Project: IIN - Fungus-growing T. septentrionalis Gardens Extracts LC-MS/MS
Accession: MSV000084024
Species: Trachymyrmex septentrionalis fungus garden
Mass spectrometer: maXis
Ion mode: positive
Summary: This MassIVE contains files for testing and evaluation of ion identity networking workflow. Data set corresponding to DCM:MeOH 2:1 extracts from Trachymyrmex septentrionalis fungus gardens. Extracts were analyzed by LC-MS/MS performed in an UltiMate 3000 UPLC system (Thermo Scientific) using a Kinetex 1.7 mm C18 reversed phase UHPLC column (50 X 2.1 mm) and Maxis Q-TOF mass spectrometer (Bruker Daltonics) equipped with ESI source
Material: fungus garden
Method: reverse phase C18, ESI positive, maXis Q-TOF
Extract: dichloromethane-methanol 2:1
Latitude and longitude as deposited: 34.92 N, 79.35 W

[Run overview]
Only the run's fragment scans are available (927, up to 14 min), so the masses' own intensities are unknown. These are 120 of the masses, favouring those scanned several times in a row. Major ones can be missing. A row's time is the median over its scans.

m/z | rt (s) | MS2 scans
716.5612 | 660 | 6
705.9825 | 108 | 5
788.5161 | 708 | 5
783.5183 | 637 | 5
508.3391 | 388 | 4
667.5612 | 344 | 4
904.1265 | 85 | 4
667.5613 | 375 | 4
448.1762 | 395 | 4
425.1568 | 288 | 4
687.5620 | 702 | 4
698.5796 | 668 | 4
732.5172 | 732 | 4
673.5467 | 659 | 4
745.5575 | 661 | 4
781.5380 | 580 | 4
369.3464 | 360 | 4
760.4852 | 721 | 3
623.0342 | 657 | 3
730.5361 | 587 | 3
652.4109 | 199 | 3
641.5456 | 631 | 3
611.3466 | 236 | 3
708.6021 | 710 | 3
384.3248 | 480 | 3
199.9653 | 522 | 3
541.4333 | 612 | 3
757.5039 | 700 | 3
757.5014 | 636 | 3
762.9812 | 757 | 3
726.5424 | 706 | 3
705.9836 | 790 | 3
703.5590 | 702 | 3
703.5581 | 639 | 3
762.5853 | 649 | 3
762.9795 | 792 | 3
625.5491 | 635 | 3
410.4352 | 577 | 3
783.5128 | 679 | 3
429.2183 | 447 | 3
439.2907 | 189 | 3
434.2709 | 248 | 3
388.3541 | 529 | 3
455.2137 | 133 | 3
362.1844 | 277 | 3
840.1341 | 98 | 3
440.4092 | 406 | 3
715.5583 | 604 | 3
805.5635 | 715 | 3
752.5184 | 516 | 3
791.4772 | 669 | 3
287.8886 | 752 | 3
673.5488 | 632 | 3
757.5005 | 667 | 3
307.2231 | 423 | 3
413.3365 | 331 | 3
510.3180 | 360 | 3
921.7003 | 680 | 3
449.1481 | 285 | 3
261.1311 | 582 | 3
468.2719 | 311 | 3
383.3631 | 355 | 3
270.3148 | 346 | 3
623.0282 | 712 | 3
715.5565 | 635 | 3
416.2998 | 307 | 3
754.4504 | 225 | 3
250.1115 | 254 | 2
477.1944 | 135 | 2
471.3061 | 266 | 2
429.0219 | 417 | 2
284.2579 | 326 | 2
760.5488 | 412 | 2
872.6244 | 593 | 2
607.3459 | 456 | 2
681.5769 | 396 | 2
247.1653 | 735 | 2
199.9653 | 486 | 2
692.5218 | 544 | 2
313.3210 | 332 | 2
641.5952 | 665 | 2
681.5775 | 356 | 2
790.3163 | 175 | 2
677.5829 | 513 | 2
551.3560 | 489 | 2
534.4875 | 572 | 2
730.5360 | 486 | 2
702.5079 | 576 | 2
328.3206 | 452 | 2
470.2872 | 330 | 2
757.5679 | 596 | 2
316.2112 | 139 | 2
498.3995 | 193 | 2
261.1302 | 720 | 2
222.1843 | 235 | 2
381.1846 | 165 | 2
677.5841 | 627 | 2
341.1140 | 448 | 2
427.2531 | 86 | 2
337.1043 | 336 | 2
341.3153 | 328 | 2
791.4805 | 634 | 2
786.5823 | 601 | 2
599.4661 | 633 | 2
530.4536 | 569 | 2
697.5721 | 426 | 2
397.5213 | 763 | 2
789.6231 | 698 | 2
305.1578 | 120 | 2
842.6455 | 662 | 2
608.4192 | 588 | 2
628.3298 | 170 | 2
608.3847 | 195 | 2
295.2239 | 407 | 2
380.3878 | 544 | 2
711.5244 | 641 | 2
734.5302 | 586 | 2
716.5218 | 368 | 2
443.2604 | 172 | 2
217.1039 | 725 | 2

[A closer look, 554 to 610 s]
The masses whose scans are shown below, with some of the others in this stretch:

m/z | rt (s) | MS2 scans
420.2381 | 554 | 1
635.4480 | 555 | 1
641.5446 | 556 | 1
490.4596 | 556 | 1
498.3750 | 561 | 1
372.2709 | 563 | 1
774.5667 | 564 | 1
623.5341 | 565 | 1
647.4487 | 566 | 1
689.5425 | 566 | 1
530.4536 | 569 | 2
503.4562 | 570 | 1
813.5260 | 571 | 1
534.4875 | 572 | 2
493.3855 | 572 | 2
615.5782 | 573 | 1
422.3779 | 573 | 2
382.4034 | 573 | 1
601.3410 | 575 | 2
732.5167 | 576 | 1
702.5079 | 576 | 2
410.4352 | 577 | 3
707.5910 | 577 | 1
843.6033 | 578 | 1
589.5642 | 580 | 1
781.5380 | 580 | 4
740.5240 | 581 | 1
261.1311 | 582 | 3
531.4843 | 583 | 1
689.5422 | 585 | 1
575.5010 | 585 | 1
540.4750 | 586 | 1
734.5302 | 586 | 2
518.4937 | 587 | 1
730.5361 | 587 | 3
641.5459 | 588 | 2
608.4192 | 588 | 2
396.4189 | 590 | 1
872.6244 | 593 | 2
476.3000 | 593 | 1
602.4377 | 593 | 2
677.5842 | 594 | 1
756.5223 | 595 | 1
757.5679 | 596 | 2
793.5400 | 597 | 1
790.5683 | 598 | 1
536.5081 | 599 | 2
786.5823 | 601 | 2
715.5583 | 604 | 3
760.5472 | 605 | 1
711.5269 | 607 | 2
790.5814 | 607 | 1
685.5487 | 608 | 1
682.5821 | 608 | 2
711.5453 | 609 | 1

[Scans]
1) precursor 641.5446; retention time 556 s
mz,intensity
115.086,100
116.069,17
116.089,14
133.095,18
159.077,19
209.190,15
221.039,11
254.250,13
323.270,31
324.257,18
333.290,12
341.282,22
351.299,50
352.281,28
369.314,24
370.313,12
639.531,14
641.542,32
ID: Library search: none. No formula scored well. Small ions: 116.069 C5H10NO2+, 115.086 C5H11N2O+.

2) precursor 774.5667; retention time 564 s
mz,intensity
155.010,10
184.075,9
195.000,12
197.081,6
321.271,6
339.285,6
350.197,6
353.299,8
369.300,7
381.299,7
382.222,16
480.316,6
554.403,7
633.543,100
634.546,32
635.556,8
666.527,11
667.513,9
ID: Ion formula probably C42H81NO9P+. (p = 0.90). Likely class: Glycerophospholipids.
Annotated peaks: 633.543 C40H73O5+ (C2H8NO4P lost) | 382.222 C20H32NO6+ | 381.299 C23H41O4+ | 369.300 C22H41O4+ | 350.197 C19H28NO5+ | 197.081 C10H13O4+ | 155.010 C3H8O5P+

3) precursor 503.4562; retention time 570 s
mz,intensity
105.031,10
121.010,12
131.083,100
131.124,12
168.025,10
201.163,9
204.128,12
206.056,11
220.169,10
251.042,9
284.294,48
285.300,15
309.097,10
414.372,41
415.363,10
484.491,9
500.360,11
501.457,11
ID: Ion formula probably C32H59N2O2+.

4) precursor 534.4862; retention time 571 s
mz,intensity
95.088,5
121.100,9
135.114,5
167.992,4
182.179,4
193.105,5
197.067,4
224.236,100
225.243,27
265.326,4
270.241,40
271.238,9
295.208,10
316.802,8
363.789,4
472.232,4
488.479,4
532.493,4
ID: Ion C34H64NO3+, likely [M+H]+ of C34H63NO3; structure open. (p = 0.80).
Annotated peaks: 488.479 C33H62NO+ (CH2O2 lost) | 270.241 C16H32NO2+ | 224.236 C15H30N+

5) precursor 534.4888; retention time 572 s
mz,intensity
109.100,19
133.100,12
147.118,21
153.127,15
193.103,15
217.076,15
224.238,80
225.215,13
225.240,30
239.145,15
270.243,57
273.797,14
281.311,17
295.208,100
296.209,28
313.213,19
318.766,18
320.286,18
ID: Ion formula probably C34H64NO3+. A better scan would help confirm this. Much of the strong signal is not assigned to this ion.

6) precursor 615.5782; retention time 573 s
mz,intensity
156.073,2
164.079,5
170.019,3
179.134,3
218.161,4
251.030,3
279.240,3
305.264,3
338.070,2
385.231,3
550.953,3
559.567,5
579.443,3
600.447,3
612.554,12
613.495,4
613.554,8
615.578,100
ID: The ion is C38H76N2NaO2+. Another ion of the same compound would help confirm this.

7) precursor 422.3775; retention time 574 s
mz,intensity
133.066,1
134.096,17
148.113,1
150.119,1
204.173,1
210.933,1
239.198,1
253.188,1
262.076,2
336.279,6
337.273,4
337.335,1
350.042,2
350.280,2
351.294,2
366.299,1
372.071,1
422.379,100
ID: Ion C30H48N+, likely [M+H]+ of C30H47N; structure open. (p = 0.82). Likely class: Benzene and substituted derivatives.
Annotated peaks: 422.379 C30H48N+ precursor | 204.173 C14H22N+ | 148.113 C10H14N+ | 134.096 C9H12N+

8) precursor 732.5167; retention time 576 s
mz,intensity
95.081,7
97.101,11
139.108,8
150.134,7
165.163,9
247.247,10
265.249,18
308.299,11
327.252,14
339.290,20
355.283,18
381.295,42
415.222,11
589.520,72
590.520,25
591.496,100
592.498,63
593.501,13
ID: Ion formula probably C39H75NO9P+. (p = 0.84).
Annotated peaks: 591.496 C37H67O5+ (C2H8NO4P lost) | 589.520 C38H69O4+ (CH6NO5P lost) | 415.222 C21H36O6P+ | 355.283 C21H39O4+ | 339.290 C21H39O3+ | 327.252 C19H35O4+ | 165.163 C12H21+ | 97.101 C7H13+

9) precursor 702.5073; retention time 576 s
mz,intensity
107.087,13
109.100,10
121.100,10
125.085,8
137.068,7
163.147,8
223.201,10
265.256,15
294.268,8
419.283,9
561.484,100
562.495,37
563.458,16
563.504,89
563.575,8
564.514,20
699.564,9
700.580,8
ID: Fragments are those of a phosphatidylethanolamine. Mass fits PE 33:2, C38H72NO8P, as [M+H]+.
Annotated peaks: 563.504 C36H67O4+ (C2H6NO4P lost) | 563.458 C35H64O3P+ (C3H9NO5 lost) | 562.495 C32H69NO4P+ (C6H4O4 lost) | 561.484 C36H65O4+ (C2H8NO4P lost) | 163.147 C12H19+ | 109.100 C8H13+

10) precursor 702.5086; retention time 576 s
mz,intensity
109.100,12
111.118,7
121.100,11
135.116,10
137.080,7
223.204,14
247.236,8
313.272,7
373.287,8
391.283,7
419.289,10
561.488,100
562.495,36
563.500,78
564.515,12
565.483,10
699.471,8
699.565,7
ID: Level 3: PE 33:2 | C38H72NO8P | [M+H]+.
Annotated peaks: 565.483 C35H65O5+ (C3H8NO3P lost) | 563.500 C36H67O4+ (C2H6NO4P lost) | 562.495 C32H69NO4P+ (C6H4O4 lost) | 561.488 C36H65O4+ (C2H8NO4P lost) | 419.289 C22H44O5P+ | 391.283 C24H39O4+ | 313.272 C19H37O3+ | 223.204 C15H27O+ | 137.080 C5H13O4+ | 135.116 C10H15+ | 121.100 C9H13+ | 111.118 C8H15+ | 109.100 C8H13+

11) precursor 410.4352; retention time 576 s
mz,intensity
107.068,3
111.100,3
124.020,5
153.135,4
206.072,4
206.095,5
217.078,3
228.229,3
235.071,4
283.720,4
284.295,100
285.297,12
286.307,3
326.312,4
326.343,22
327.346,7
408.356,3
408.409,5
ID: Ion C27H56NO+, likely [M+H]+ of C27H55NO; structure open. (p = 0.93). Likely class: Fatty Acyls.
Annotated peaks: 326.343 C21H44NO+ (C6H12 lost) | 284.295 C18H38NO+ (C9H18 lost)
Chance of each structure for C27H55NO [M+H]+: N-nonyloctadecanamide, CCCCCCCCCCCCCCCCCC(=O)NCCCCCCCCC, p=0.13 | N-(7-methyloctyl)octadecanamide, CCCCCCCCCCCCCCCCCC(=O)NCCCCCCC(C)C, p=0.04 | something else, p=0.83

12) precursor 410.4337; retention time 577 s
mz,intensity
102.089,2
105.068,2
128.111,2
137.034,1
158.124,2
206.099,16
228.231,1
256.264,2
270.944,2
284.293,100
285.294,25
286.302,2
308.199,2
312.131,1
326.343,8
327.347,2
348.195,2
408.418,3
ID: Ion C27H56NO+, likely [M+H]+ of C27H55NO; structure open. (p = 0.97).
Annotated peaks: 326.343 C21H44NO+ (C6H12 lost) | 284.293 C18H38NO+ (C9H18 lost)
Chance of each structure for C27H55NO [M+H]+: N-nonyloctadecanamide, CCCCCCCCCCCCCCCCCC(=O)NCCCCCCCCC, p=0.13 | N-(7-methyloctyl)octadecanamide, CCCCCCCCCCCCCCCCCC(=O)NCCCCCCC(C)C, p=0.04 | something else, p=0.83

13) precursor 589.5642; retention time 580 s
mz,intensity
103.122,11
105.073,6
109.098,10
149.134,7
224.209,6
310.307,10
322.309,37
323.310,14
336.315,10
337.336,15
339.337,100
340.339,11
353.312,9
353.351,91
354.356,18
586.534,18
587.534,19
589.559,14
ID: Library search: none. Tentative formulas, best first: C38H73N2O2+ 0.25. Small ions: 103.122 C5H15N2+.

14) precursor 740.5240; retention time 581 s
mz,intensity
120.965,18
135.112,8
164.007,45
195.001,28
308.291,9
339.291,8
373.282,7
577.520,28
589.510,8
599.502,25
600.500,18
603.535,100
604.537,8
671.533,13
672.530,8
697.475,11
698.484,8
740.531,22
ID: A weak lead: PE 34:1, C39H76NO8P, [M+Na]+. (p = 0.67).
Annotated peaks: 697.475 C37H71NaO8P+ (C2H5N lost) | 671.533 C39H76O6P+ (NNaO2 lost) | 599.502 C37H68NaO4+ (C2H8NO4P lost) | 339.291 C21H39O3+ | 308.291 C18H39NNaO+ | 164.007 C2H8NNaO4P+

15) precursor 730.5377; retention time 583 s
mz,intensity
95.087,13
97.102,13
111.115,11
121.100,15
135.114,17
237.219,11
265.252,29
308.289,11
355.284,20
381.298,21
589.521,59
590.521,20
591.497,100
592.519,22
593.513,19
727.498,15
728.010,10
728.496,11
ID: phosphatidylethanolamine; PE 35:2; C40H76NO8P; [M+H]+. Only the total of carbons and double bonds is known.
Annotated peaks: 593.513 C37H69O5+ (C3H8NO3P lost) | 591.497 C37H67O5+ (C3H10NO3P lost) | 589.521 C38H69O4+ (C2H8NO4P lost) | 381.298 C23H41O4+ | 355.284 C21H39O4+ | 265.252 C18H33O+ | 121.100 C9H13+ | 97.102 C7H13+ | 95.087 C7H11+

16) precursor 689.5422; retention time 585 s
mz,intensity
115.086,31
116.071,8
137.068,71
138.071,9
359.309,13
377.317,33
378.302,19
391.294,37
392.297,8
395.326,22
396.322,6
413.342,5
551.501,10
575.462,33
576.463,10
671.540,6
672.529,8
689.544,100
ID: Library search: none. No formula scored well. Small ions: 116.071 C5H10NO2+, 115.086 C5H11N2O+.

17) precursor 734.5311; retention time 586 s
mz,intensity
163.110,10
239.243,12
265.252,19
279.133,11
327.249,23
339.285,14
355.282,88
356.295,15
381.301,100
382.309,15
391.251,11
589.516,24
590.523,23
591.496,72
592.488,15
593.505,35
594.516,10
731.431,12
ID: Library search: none. No formula scored well.

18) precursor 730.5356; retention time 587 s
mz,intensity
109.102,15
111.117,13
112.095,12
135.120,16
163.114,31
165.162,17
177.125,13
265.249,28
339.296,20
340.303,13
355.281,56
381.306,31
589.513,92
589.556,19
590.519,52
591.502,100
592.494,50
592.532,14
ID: Level 3: PE 35:2 | C40H76NO8P | [M+H]+.
Annotated peaks: 592.532 C37H70NO4+ (C3H7O4P lost) | 592.494 C36H66NO5+ (C4H11O3P lost) | 591.502 C37H67O5+ (C3H10NO3P lost) | 589.556 C39H73O3+ (CH4NO5P lost) | 355.281 C21H39O4+ | 165.162 C12H21+ | 111.117 C8H15+ | 109.102 C8H13+

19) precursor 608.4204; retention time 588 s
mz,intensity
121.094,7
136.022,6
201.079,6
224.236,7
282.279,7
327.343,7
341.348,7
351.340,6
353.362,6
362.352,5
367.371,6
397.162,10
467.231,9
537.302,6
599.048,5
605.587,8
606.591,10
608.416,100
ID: Ion formula probably C36H60NNaO3P+. Another ion of the same compound would help confirm this.

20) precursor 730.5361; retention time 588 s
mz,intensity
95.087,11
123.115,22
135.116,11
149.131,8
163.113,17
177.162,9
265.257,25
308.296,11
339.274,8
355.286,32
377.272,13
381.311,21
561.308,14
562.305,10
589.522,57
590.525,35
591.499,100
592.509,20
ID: Fragments are those of a phosphatidylethanolamine. Mass fits PE 35:2, C40H76NO8P, as [M+H]+. Only the total of carbons and double bonds is known.
Annotated peaks: 591.499 C37H67O5+ (C3H10NO3P lost) | 590.525 C34H73NO4P+ (C6H4O4 lost) | 589.522 C38H69O4+ (C2H8NO4P lost) | 381.311 C20H46O4P+ | 355.286 C21H39O4+ | 308.296 C20H38NO+ | 177.162 C13H21+ | 135.116 C10H15+ | 123.115 C9H15+

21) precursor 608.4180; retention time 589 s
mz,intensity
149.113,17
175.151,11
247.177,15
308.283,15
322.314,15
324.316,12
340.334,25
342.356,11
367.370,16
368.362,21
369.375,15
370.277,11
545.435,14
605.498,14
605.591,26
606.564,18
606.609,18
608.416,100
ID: Ion formula probably C36H60NNaO3P+. Another ion of the same compound would help confirm this.

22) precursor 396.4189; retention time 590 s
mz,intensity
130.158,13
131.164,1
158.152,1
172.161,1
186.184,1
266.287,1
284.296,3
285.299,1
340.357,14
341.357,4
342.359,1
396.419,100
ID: Ion C26H54NO+, likely [M+H]+ of C26H53NO; structure open. (p = 0.97).
Annotated peaks: 396.419 C26H54NO+ precursor | 340.357 C22H46NO+ (C4H8 lost) | 284.296 C18H38NO+ (C8H16 lost) | 186.184 C11H24NO+ | 130.158 C8H20N+
Chance of each structure for C26H53NO [M+H]+: N,N-dibutyloctadecanamide, CCCCCCCCCCCCCCCCCC(=O)N(CCCC)CCCC, p=0.24 | N,N-bis(2-methylpropyl)octadecanamide, CCCCCCCCCCCCCCCCCC(=O)N(CC(C)C)CC(C)C, p=0.21 | N,N-di(butan-2-yl)octadecanamide, CCCCCCCCCCCCCCCCCC(=O)N(C(C)CC)C(C)CC, p=0.04 | something else, p=0.51

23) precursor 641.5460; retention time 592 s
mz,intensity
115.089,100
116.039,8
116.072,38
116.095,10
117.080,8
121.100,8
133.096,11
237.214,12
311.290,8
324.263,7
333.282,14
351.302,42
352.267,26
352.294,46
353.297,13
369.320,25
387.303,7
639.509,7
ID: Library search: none. No formula scored well. Small ions: 133.096 C5H13N2O2+.

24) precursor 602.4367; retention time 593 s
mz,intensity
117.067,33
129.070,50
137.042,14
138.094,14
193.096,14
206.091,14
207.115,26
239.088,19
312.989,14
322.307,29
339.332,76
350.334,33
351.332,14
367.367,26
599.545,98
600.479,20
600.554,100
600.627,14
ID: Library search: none. No formula scored well. Small ions: 129.070 C10H9+.

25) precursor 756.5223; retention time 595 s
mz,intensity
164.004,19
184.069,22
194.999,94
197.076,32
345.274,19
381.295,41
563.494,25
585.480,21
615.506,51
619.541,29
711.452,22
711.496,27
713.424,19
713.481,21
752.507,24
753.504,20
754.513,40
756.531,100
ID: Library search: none. No formula scored well. Neutral losses: C2H8NO4P to 615.506.

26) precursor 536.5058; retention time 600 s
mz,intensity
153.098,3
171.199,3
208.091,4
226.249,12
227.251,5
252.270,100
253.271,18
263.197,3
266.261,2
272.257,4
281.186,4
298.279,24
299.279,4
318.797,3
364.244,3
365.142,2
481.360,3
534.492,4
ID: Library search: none. Tentative formulas, best first: C34H66NO3+ 0.25.

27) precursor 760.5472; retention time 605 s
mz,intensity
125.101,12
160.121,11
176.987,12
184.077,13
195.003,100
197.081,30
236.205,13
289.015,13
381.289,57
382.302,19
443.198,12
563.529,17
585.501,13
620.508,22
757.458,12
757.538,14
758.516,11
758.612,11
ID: Ion formula probably C41H79NO9P+.

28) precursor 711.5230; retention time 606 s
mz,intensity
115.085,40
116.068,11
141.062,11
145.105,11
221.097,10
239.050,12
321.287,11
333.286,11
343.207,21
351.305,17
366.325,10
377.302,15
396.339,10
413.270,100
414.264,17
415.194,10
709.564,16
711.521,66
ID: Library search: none. No formula scored well. Small ions: 115.085 C5H11N2O+.

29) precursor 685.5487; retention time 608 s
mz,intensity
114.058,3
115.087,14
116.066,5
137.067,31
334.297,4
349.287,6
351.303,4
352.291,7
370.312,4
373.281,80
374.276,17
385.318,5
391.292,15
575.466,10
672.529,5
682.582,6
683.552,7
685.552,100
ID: Ion formula probably C40H74N2NaO5+. (p = 0.58).
Annotated peaks: 685.552 C40H74N2NaO5+ precursor | 391.292 C21H40N2NaO3+ | 385.318 C23H42N2NaO+ | 373.281 C21H38N2NaO2+ | 370.312 C25H40NO+ | 334.297 C18H40NO4+ | 137.067 C5H10N2NaO+ | 115.087 C5H11N2O+
Chance of each structure for C40H74N2O5 [M+Na]+: Cepaciamide A, CCCCCCCCCCCCCC(CC(=O)NC1CCCNC1=O)OC(=O)C(O)CCC1CC1CCCCCCCCCCCC, p=0.20 | CCCCCCCCCCCCCC(CC(=O)NC1CCCNC1=O)OC(=O)C(O)CCCCCCCCC1CC1CCCCCC, p=0.07 | something else, p=0.73

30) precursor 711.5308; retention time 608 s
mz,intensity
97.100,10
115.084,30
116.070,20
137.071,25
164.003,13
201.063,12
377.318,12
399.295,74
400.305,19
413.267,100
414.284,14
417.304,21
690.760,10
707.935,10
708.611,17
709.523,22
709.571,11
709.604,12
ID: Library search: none. No formula scored well. Small ions: 116.070 C5H10NO2+, 97.100 C7H13+.

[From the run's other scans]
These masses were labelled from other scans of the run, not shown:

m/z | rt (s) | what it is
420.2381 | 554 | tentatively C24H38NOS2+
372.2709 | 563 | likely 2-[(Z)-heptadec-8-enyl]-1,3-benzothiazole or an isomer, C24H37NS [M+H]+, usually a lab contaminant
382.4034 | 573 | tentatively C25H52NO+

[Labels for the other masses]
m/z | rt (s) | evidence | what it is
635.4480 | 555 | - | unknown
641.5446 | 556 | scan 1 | unknown
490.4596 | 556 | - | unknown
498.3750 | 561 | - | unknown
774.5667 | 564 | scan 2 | tentatively C42H81NO9P+
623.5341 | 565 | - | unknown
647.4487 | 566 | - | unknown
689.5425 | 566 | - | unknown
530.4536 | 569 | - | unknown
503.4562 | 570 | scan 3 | tentatively C32H59N2O2+
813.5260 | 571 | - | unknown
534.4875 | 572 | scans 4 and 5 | probably C34H63NO3 [M+H]+
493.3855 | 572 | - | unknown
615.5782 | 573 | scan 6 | probably C38H76N2NaO2+
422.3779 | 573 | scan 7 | probably C30H47N [M+H]+
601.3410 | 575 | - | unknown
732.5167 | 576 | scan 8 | tentatively C39H75NO9P+
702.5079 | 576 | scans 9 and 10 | PE 33:2, C38H72NO8P [M+H]+
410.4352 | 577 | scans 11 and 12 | probably C27H55NO [M+H]+
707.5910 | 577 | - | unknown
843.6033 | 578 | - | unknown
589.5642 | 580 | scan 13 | unknown
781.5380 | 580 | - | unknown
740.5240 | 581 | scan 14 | tentatively PE 34:1, C39H76NO8P [M+Na]+
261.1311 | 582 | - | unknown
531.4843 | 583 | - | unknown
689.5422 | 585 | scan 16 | unknown
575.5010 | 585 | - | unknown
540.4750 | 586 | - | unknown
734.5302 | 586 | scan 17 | unknown
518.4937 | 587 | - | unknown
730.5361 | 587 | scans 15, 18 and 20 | PE 35:2, C40H76NO8P [M+H]+
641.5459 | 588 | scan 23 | unknown
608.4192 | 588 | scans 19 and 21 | tentatively C36H60NNaO3P+
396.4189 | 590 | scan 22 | probably C26H53NO [M+H]+
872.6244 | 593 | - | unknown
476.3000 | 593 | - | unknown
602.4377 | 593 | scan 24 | unknown
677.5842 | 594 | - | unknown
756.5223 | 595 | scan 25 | unknown
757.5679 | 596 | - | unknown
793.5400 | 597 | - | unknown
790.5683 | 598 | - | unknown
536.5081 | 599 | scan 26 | unknown
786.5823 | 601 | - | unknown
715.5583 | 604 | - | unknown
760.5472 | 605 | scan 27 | tentatively C41H79NO9P+
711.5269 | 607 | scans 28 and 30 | unknown
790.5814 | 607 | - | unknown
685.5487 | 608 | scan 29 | tentatively C40H74N2NaO5+
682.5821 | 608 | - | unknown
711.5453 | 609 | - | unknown